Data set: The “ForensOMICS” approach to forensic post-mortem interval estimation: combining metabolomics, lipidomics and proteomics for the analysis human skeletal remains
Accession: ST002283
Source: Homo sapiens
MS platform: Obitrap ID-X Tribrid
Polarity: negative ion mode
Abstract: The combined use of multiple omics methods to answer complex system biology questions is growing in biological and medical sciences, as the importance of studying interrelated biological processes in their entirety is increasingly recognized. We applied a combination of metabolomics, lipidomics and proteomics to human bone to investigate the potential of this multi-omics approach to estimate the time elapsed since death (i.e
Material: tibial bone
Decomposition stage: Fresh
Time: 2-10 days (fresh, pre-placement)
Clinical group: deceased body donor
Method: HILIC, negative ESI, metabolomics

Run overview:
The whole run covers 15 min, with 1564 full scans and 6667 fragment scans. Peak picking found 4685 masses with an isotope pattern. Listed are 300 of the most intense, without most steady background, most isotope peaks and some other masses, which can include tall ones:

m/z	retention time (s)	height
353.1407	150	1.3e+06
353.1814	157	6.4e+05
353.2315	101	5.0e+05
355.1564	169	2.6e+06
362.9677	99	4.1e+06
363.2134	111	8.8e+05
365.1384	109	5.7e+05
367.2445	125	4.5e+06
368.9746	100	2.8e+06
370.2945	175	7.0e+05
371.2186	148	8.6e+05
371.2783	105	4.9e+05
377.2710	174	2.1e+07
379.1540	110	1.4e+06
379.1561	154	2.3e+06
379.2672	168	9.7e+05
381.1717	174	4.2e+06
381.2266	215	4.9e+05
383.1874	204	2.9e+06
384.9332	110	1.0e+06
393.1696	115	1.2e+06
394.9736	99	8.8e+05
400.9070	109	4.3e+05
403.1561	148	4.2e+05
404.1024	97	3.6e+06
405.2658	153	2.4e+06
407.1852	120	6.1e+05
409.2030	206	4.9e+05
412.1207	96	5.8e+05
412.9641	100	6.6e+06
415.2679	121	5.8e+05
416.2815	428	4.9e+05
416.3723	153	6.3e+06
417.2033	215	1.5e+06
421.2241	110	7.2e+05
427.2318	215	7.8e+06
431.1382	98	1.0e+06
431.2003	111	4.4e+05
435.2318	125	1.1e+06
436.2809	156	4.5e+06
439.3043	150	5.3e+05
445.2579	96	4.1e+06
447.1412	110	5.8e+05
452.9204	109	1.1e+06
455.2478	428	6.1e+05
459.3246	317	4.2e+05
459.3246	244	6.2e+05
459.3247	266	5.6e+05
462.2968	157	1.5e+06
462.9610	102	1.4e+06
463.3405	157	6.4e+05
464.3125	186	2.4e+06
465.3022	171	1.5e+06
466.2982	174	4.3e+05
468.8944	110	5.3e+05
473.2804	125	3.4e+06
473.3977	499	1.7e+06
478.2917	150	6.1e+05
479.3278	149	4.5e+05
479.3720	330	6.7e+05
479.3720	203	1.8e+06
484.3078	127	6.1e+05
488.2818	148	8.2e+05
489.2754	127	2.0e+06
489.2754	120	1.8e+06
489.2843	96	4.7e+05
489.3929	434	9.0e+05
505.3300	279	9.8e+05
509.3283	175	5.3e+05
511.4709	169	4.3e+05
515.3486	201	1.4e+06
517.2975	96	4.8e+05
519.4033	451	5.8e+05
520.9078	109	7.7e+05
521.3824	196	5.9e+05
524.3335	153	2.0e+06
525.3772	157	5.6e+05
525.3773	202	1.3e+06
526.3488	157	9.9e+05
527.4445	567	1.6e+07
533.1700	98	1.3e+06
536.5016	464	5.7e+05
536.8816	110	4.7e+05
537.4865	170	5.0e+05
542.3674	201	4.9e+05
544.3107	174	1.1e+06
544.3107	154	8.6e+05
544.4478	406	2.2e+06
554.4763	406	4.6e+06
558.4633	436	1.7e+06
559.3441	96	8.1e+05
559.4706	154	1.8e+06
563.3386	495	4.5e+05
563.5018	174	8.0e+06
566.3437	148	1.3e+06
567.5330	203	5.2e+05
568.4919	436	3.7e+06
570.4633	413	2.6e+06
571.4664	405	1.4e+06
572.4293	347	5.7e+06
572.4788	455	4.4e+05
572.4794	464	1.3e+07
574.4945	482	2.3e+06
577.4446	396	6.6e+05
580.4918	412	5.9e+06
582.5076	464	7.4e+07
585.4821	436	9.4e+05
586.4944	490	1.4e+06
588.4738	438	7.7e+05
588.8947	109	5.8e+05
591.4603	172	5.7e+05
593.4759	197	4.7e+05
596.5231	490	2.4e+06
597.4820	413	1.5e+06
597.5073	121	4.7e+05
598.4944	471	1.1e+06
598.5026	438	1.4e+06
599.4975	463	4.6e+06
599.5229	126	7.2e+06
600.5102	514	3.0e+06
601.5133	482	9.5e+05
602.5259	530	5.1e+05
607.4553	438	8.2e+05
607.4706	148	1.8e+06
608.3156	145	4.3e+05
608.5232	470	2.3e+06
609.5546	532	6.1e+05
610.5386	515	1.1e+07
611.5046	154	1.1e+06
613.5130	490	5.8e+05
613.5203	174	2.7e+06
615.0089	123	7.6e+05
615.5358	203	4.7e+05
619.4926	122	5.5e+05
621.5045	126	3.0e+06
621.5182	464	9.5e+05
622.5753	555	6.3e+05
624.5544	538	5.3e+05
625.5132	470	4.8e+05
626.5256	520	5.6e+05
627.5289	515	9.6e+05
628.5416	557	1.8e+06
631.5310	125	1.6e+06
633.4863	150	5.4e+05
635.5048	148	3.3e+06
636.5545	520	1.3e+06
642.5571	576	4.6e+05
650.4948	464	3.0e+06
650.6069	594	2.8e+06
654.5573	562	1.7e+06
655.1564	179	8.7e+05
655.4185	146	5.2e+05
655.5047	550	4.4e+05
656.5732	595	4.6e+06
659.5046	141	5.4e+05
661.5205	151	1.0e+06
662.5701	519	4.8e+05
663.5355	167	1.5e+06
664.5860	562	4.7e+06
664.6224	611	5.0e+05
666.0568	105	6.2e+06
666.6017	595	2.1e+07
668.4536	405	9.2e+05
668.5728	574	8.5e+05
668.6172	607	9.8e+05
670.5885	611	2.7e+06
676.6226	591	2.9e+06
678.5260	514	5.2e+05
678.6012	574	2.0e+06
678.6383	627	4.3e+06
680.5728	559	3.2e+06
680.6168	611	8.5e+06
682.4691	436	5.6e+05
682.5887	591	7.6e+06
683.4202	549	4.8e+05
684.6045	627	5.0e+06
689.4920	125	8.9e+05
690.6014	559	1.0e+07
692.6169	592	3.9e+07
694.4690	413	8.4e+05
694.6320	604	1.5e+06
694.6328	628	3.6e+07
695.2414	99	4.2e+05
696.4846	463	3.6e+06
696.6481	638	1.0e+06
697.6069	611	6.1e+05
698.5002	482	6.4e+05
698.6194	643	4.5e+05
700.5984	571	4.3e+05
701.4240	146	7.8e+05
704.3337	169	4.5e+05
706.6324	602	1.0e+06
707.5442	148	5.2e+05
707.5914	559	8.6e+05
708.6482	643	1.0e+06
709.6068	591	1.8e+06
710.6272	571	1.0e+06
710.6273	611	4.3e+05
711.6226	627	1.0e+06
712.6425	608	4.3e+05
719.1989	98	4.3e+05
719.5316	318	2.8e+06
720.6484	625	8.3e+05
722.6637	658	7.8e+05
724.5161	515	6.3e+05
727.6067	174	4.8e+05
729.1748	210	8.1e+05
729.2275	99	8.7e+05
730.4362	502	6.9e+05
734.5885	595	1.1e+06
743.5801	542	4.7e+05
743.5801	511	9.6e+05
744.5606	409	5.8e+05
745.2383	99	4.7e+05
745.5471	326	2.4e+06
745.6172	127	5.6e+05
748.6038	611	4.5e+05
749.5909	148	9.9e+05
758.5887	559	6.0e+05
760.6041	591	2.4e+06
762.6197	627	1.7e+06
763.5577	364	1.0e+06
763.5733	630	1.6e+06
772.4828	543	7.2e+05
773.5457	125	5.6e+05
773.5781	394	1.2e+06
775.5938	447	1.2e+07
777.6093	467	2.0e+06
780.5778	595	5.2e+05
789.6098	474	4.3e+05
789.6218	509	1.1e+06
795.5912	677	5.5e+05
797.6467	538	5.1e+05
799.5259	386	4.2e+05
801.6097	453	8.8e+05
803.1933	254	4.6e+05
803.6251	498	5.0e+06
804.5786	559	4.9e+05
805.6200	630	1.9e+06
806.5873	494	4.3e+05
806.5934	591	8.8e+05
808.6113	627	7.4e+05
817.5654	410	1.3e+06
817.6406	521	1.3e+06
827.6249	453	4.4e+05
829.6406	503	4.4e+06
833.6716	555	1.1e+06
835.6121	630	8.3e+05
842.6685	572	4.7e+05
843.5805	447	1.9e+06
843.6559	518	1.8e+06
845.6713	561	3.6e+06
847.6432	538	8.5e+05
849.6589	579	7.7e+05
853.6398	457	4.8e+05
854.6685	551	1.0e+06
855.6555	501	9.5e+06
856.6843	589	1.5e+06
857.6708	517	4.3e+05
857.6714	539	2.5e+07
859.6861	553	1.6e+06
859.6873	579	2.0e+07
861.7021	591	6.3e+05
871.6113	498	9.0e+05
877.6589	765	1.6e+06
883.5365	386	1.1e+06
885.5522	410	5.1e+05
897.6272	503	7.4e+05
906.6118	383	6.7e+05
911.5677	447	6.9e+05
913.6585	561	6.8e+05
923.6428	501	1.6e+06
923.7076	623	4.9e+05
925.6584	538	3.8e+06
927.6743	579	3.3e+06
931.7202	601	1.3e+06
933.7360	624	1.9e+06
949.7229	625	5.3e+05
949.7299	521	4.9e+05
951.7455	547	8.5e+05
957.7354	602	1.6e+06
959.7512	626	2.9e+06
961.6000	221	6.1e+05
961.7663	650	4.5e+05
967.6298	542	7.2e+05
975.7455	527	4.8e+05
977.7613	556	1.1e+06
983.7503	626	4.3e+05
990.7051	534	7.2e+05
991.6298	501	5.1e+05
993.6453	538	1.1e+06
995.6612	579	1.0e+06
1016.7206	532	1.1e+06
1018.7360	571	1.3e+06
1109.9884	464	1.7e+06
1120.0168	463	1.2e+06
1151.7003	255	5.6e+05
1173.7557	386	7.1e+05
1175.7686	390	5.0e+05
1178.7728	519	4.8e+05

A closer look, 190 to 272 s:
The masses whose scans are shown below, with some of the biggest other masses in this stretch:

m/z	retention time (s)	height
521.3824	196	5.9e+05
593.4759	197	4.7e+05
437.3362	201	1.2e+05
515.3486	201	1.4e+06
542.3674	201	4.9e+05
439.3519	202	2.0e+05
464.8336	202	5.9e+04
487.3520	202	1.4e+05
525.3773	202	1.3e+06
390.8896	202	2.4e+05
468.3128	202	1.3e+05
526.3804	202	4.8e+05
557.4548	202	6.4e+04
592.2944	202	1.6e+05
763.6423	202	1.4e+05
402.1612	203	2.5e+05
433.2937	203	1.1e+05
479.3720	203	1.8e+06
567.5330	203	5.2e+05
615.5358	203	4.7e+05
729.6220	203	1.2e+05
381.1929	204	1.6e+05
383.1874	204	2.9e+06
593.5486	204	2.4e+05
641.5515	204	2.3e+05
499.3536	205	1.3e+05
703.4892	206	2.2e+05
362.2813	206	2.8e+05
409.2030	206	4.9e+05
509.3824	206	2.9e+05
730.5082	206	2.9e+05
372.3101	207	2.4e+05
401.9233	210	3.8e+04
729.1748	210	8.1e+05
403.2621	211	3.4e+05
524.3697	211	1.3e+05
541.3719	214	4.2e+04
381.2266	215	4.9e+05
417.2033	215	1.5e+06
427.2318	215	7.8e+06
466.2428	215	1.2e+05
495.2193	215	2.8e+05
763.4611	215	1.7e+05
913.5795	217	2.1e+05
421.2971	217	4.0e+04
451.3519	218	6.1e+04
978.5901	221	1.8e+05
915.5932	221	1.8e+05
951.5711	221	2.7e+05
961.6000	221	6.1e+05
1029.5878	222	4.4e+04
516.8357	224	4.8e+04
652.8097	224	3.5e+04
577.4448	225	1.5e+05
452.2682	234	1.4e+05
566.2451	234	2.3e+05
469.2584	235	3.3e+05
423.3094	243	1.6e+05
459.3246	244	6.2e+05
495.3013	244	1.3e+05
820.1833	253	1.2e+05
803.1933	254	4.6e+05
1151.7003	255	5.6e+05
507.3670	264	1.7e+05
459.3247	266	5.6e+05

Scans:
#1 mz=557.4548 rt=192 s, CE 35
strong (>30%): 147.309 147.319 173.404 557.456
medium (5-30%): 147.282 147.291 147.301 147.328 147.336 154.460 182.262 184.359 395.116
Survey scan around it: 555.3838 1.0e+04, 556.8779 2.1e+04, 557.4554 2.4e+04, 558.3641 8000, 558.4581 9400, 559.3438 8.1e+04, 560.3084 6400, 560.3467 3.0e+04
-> Best ion formula, uncertain: C36H61O4-. This scan alone may not settle the call. Some main peaks are unassigned, so the spectrum may be mixed.

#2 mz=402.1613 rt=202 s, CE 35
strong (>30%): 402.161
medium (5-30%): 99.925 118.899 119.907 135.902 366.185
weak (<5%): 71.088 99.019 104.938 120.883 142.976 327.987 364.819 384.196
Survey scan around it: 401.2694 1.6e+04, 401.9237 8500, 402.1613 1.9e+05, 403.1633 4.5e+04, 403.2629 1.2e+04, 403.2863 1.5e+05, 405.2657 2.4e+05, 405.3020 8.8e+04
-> Neutral losses: HCl to 366.185.

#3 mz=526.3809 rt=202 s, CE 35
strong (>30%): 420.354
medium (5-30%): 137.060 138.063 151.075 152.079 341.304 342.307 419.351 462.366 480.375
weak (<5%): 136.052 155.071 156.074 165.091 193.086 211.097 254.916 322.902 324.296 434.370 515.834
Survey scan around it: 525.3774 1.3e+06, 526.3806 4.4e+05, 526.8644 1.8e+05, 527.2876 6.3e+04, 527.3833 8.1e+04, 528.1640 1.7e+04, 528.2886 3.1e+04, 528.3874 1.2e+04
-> Ion formula C30H53O7-; adduct and structure open. The selected precursor is its M+1 isotope peak.

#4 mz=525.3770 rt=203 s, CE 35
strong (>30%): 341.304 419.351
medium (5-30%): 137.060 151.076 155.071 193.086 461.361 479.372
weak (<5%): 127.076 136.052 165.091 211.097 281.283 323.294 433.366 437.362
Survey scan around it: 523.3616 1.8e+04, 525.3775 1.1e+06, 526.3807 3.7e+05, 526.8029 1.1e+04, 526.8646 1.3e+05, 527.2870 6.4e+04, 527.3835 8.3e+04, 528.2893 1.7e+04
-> Ion formula C30H53O7-; adduct and structure open. (p = 0.99).
Fragment ions:
m/z 479.372 C29H51O5- (CH2O2 lost)
m/z 461.361 C29H49O4- (CH2O2 + H2O lost)
m/z 419.351 C27H47O3- (C3H6O4 lost)
m/z 341.304 C21H41O3- (C9H12O4 lost)
m/z 193.086 C11H13O3-
m/z 155.071 C8H11O3-
m/z 151.076 C9H11O2-
m/z 137.060 C8H9O2-
m/z 127.076 C7H11O2-

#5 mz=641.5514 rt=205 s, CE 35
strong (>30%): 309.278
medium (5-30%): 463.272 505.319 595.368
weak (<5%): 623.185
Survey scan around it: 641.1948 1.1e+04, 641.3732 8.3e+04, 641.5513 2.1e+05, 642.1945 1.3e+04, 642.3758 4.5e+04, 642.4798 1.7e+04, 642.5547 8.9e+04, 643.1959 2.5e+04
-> Ion C42H73O4-, likely [M-H]- of C42H74O4; structure open. (p = 0.98).
Fragment ions:
m/z 309.278 C20H37O2-
Possible structures for C42H74O4 [M-H]- (probability):
19% 9-[(Z)-icos-11-enoyl]oxydocosa-10,13,16-trienoic acid, CCCCCC=CCC=CCC=CC(CCCCCCCC(=O)O)OC(=O)CCCCCCCCCC=CCCCCCCCC
5% CCC=CCC=CCC=CCC=CCCCCCCCCC(=O)OC(CCCCCCCCCCC)CCCCCCCC(=O)O
76% something else

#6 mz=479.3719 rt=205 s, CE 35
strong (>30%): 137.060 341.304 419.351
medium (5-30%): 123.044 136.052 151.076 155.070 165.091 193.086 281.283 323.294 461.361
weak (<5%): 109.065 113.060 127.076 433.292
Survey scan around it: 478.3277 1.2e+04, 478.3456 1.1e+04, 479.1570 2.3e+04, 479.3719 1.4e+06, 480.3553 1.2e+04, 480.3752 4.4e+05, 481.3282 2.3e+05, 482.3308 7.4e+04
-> Best ion formula, uncertain: C29H51O5-. (p = 0.81).
Fragment ions:
m/z 461.361 C29H49O4- (H2O lost)
m/z 419.351 C27H47O3- (C2H4O2 lost)
m/z 341.304 C21H41O3- (C8H10O2 lost)
m/z 323.294 C21H39O2- (C8H12O3 lost)
m/z 281.283 C19H37O- (C10H14O4 lost)
m/z 193.086 C11H13O3-
m/z 165.091 C10H13O2-
m/z 155.070 C8H11O3-
m/z 151.076 C9H11O2-
m/z 137.060 C8H9O2-
m/z 127.076 C7H11O2-
m/z 123.044 C7H7O2-

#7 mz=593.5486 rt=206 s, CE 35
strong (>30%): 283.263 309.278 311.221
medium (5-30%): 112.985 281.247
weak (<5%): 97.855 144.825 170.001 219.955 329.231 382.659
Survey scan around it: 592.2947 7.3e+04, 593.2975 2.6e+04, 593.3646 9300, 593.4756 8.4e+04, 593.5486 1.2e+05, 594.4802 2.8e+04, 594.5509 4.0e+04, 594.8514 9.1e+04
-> Ion formula C38H73O4-; adduct and structure open. (p = 0.93).
Fragment ions:
m/z 311.221 C18H31O4-
m/z 309.278 C20H37O2-
m/z 283.263 C18H35O2-
m/z 281.247 C18H33O2-

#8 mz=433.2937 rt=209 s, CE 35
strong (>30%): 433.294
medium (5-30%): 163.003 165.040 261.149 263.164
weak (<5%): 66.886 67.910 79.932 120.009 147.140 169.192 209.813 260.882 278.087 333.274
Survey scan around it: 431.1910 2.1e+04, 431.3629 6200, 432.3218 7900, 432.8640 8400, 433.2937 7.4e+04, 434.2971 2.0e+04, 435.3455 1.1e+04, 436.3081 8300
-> Ion formula C26H41O5-; adduct and structure open. This scan alone may not settle the call.

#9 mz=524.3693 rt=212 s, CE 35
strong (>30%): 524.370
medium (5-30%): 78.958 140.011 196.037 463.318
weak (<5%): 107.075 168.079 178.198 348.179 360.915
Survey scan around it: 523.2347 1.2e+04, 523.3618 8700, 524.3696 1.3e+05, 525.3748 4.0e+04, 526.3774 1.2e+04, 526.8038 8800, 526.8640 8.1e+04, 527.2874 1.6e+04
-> Best ion formula, uncertain: C30H51O7-. The selected precursor is its M+1 isotope peak.

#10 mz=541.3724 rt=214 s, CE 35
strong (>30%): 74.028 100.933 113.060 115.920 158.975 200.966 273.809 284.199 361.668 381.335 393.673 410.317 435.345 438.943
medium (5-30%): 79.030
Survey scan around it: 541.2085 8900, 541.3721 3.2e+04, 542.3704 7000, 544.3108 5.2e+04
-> Ion formula C30H53O8-; adduct and structure open. This scan alone may not settle the call. Some main peaks are unassigned, so the spectrum may be mixed.

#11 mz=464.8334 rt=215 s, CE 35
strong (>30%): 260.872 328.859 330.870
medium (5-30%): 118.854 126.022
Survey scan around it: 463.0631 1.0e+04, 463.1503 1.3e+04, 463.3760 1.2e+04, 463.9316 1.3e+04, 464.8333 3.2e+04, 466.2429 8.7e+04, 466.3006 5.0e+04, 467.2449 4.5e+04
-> Likely inorganic or metal-containing ion. (p = 0.65)

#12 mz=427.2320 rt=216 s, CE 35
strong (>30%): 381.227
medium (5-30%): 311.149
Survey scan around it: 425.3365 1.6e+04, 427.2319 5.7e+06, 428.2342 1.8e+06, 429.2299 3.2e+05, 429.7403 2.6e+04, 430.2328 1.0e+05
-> Ion formula C22H35O8-; adduct and structure open. (p = 0.90).
Fragment ions:
m/z 381.227 C21H33O6- (CH2O2 lost)
m/z 311.149 C16H23O6- (C6H12O2 lost)

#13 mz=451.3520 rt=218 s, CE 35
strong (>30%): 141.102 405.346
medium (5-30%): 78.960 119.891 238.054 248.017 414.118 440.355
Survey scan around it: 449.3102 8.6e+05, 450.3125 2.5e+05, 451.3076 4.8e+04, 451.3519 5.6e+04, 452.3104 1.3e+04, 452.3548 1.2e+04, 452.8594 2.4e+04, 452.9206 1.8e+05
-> Formula candidates: C26H47N2O4- 0.82. Under C26H47N2O4-: peaks explained: 405.346 C25H45N2O2-, 141.102 C7H13N2O-. Neutral losses: CH2O2 to 405.346. The spectrum may be mixed.

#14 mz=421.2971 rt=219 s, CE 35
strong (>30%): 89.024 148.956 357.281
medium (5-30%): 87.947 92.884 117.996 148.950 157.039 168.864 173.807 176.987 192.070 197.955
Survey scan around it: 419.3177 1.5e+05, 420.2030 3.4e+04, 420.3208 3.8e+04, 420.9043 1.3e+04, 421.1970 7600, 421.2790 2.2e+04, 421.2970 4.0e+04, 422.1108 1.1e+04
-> Formula candidates: C22H45O5S- 0.09. Neutral losses: CH2O2 + H2O to 357.281. The spectrum may be mixed.

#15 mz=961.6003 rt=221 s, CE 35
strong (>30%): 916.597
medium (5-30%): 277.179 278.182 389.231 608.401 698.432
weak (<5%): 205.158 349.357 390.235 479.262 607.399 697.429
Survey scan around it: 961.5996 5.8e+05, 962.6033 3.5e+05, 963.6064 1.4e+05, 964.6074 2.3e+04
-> Best ion formula, uncertain: C57H85O12-. (p = 0.75).
Fragment ions:
m/z 389.231 C23H33O5-
m/z 277.179 C17H25O3-

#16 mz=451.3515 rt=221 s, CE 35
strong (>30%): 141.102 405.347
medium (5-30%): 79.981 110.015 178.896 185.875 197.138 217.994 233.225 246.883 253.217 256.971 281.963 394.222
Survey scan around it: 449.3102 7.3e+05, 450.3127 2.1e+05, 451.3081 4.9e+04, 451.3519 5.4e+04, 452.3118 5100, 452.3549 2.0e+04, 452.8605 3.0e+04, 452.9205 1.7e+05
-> Formula candidates: C26H47N2O4- 0.68. Under C26H47N2O4-: fragment formulas: 405.347 C25H45N2O2-, 253.217 C16H29O2-, 233.225 C17H29-, 141.102 C7H13N2O-. Neutral losses: CH2O2 to 405.347.

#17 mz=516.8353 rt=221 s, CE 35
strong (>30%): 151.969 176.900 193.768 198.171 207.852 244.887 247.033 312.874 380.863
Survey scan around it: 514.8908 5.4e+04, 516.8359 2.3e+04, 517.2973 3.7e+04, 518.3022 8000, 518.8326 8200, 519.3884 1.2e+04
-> Likely inorganic or metal-containing ion. (p = 0.65) The spectrum may be mixed.

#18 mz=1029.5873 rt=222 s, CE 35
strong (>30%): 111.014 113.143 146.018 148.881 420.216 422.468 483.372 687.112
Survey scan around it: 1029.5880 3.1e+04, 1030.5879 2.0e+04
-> Appears at about the same time as scan 15, and together they fit one molecule, C56H84O10, as [M+HCOO]- there and [M+HCOO+HCOONa]- here. The ion is then C58H86NaO14-.

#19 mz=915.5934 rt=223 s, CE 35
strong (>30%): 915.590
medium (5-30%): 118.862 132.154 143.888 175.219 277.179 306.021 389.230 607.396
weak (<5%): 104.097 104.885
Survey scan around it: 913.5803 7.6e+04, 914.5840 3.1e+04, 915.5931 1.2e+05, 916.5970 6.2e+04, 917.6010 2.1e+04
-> Appears at about the same time as scan 15, and the two masses fit one molecule, C56H84O10, as [M+HCOO]- there and [M-H]- here. Tentatively CC(C)(C)c1cc(CCC(=O)OCC(CO)(COC(=O)CCc2cc(C(C)(C)C)c(O)c(C(C)(C)C)c2)COC(=O)CCc2cc(C(C)(C)C)c(O)c(C(C)(C)C)c2)cc(C(C)(C)C)c1O (C56H84O10, [M-H]-). This ion alone may not settle the call. (p = 0.59).
Fragment ions:
m/z 915.590 precursor
m/z 607.396 C38H55O6-
m/z 389.230 C23H33O5-
m/z 277.179 C17H25O3-

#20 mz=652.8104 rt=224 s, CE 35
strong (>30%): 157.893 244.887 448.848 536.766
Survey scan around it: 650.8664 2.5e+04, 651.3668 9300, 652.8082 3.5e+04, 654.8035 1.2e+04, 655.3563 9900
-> Likely inorganic or metal-containing ion. (p = 0.65)

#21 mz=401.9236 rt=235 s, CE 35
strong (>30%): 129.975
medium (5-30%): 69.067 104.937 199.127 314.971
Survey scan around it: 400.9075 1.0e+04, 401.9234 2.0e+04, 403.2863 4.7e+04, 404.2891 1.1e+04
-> Likely inorganic or metal-containing ion. (p = 0.65)

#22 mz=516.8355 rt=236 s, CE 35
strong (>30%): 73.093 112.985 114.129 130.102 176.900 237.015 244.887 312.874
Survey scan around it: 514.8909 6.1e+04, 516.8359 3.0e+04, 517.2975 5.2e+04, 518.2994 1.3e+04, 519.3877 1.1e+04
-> Likely inorganic or metal-containing ion. (p = 0.80) The spectrum may be mixed.

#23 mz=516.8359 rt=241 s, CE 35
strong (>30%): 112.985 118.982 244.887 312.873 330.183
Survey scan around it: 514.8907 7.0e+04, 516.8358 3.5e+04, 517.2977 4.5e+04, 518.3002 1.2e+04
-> Likely inorganic or metal-containing ion. (p = 0.65) The spectrum may be mixed.

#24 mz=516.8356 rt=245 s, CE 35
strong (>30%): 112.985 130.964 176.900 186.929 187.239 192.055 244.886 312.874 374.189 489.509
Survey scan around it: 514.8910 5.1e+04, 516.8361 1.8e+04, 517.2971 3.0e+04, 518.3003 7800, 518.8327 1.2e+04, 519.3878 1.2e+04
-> Likely inorganic or metal-containing ion. (p = 0.65) The spectrum may be mixed.

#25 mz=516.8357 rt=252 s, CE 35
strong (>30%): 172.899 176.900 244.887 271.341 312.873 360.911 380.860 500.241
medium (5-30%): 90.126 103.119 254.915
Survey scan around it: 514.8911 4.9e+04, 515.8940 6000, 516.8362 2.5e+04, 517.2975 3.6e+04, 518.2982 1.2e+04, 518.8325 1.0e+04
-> Likely inorganic or metal-containing ion. (p = 0.65) The spectrum may be mixed.

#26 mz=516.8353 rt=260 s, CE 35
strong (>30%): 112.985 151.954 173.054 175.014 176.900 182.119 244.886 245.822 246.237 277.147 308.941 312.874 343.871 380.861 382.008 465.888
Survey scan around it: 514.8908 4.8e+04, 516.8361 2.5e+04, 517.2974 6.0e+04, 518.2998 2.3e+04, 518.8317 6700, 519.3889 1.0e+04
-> Likely inorganic or metal-containing ion. (p = 0.65) The spectrum may be mixed.

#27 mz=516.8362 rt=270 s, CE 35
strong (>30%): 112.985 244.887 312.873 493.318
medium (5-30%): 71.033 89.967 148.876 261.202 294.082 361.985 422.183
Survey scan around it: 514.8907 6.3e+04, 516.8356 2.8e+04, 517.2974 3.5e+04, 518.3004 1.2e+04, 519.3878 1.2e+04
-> Likely inorganic or metal-containing ion. (p = 0.65) The spectrum may be mixed.

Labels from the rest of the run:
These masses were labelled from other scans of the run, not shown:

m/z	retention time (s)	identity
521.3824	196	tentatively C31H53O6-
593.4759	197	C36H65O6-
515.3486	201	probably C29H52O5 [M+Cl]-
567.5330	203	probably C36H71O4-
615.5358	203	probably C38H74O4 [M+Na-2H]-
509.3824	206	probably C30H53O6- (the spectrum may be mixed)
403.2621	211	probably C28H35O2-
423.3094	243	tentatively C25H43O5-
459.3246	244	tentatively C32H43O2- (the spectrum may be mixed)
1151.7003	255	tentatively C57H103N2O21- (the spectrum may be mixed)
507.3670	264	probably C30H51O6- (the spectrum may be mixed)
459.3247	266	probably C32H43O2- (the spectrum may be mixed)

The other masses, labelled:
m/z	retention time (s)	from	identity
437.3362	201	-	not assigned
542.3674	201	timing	probably [M+NO3]- of the molecule that gives 515.3486 (C29H52O5)
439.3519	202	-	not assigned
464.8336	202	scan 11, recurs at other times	probably an inorganic or metal-containing ion (perhaps background, or a peak's tail)
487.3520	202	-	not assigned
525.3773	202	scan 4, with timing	probably [M+HCOO]- of the molecule that gives 515.3486 (C29H52O5)
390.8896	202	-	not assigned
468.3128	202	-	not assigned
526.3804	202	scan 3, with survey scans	probably an isotope peak of 525.3773
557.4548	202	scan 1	tentatively C36H61O4- (the spectrum may be mixed)
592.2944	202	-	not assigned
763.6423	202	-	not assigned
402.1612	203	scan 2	not assigned
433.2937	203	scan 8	probably C26H41O5-
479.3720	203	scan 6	tentatively C29H51O5-
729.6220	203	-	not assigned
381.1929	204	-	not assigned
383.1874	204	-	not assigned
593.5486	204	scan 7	C38H73O4-
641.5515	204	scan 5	probably C42H74O4 [M-H]-
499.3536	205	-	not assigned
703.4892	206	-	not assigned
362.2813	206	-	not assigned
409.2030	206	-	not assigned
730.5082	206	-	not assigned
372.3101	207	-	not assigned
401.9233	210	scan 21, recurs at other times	probably an inorganic or metal-containing ion (perhaps background, or a peak's tail)
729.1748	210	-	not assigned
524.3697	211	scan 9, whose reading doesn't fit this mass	not assigned
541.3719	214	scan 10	probably C30H53O8- (the spectrum may be mixed)
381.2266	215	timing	probably [M-H]- of the molecule that gives 427.2318 (C21H34O6)
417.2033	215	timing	probably [M+Cl]- of the molecule that gives 427.2318 (C21H34O6)
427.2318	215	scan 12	C22H35O8-, which with 381.2266, 417.2033, 495.2193 and 763.4611 fits [M+HCOO]- of C21H34O6
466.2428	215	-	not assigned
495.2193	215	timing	probably [M+HCOO+HCOONa]- of the molecule that gives 427.2318 (C21H34O6)
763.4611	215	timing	probably [2M-H]- of the molecule that gives 427.2318 (C21H34O6)
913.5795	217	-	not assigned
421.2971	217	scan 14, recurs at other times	not assigned (perhaps background, or a peak's tail)
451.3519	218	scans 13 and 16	not assigned
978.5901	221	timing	probably [M+NO3]- of the molecule that gives 915.5932 (C56H84O10), usually a lab contaminant
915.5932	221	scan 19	tentatively CC(C)(C)c1cc(CCC(=O)OCC(CO)(COC(=O)CCc2cc(C(C)(C)C)c(O)c(C(C)(C)C)c2)COC(=O)CCc2cc(C(C)(C)C)c(O)c(C(C)(C)C)c2)cc(C(C)(C)C)c1O, C56H84O10 [M-H]-, usually a lab contaminant
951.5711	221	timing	probably [M+Cl]- of the molecule that gives 915.5932 (C56H84O10), usually a lab contaminant
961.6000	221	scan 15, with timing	probably [M+HCOO]- of the molecule that gives 915.5932 (C56H84O10), usually a lab contaminant
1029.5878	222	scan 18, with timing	tentatively C58H86NaO14- (the spectrum may be mixed), though it may just be [M+CF3COO]- of the molecule that gives 915.5932 (C56H84O10), usually a lab contaminant
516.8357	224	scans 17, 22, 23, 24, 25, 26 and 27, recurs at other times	probably an inorganic or metal-containing ion (perhaps background, or a peak's tail)
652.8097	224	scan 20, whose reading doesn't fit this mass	not assigned
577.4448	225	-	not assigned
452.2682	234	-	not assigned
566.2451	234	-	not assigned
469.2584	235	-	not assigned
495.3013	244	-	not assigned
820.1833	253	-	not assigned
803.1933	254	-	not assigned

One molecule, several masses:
- At 201 s, 3 masses probably come from one molecule, C29H52O5: 515.3486 [M+Cl]-, 525.3773 [M+HCOO]- and 542.3674 [M+NO3]-.
- At 215 s, 5 masses probably come from one molecule, C21H34O6: 427.2318 [M+HCOO]-, 381.2266 [M-H]-, 417.2033 [M+Cl]-, 495.2193 [M+HCOO+HCOONa]- and 763.4611 [2M-H]-.
- At 221 s, 4 masses probably come from one molecule, tentatively CC(C)(C)c1cc(CCC(=O)OCC(CO)(COC(=O)CCc2cc(C(C)(C)C)c(O)c(C(C)(C)C)c2)COC(=O)CCc2cc(C(C)(C)C)c(O)c(C(C)(C)C)c2)cc(C(C)(C)C)c1O (C56H84O10), usually a lab contaminant: 915.5932 [M-H]-, 961.6000 [M+HCOO]-, 951.5711 [M+Cl]- and 978.5901 [M+NO3]-.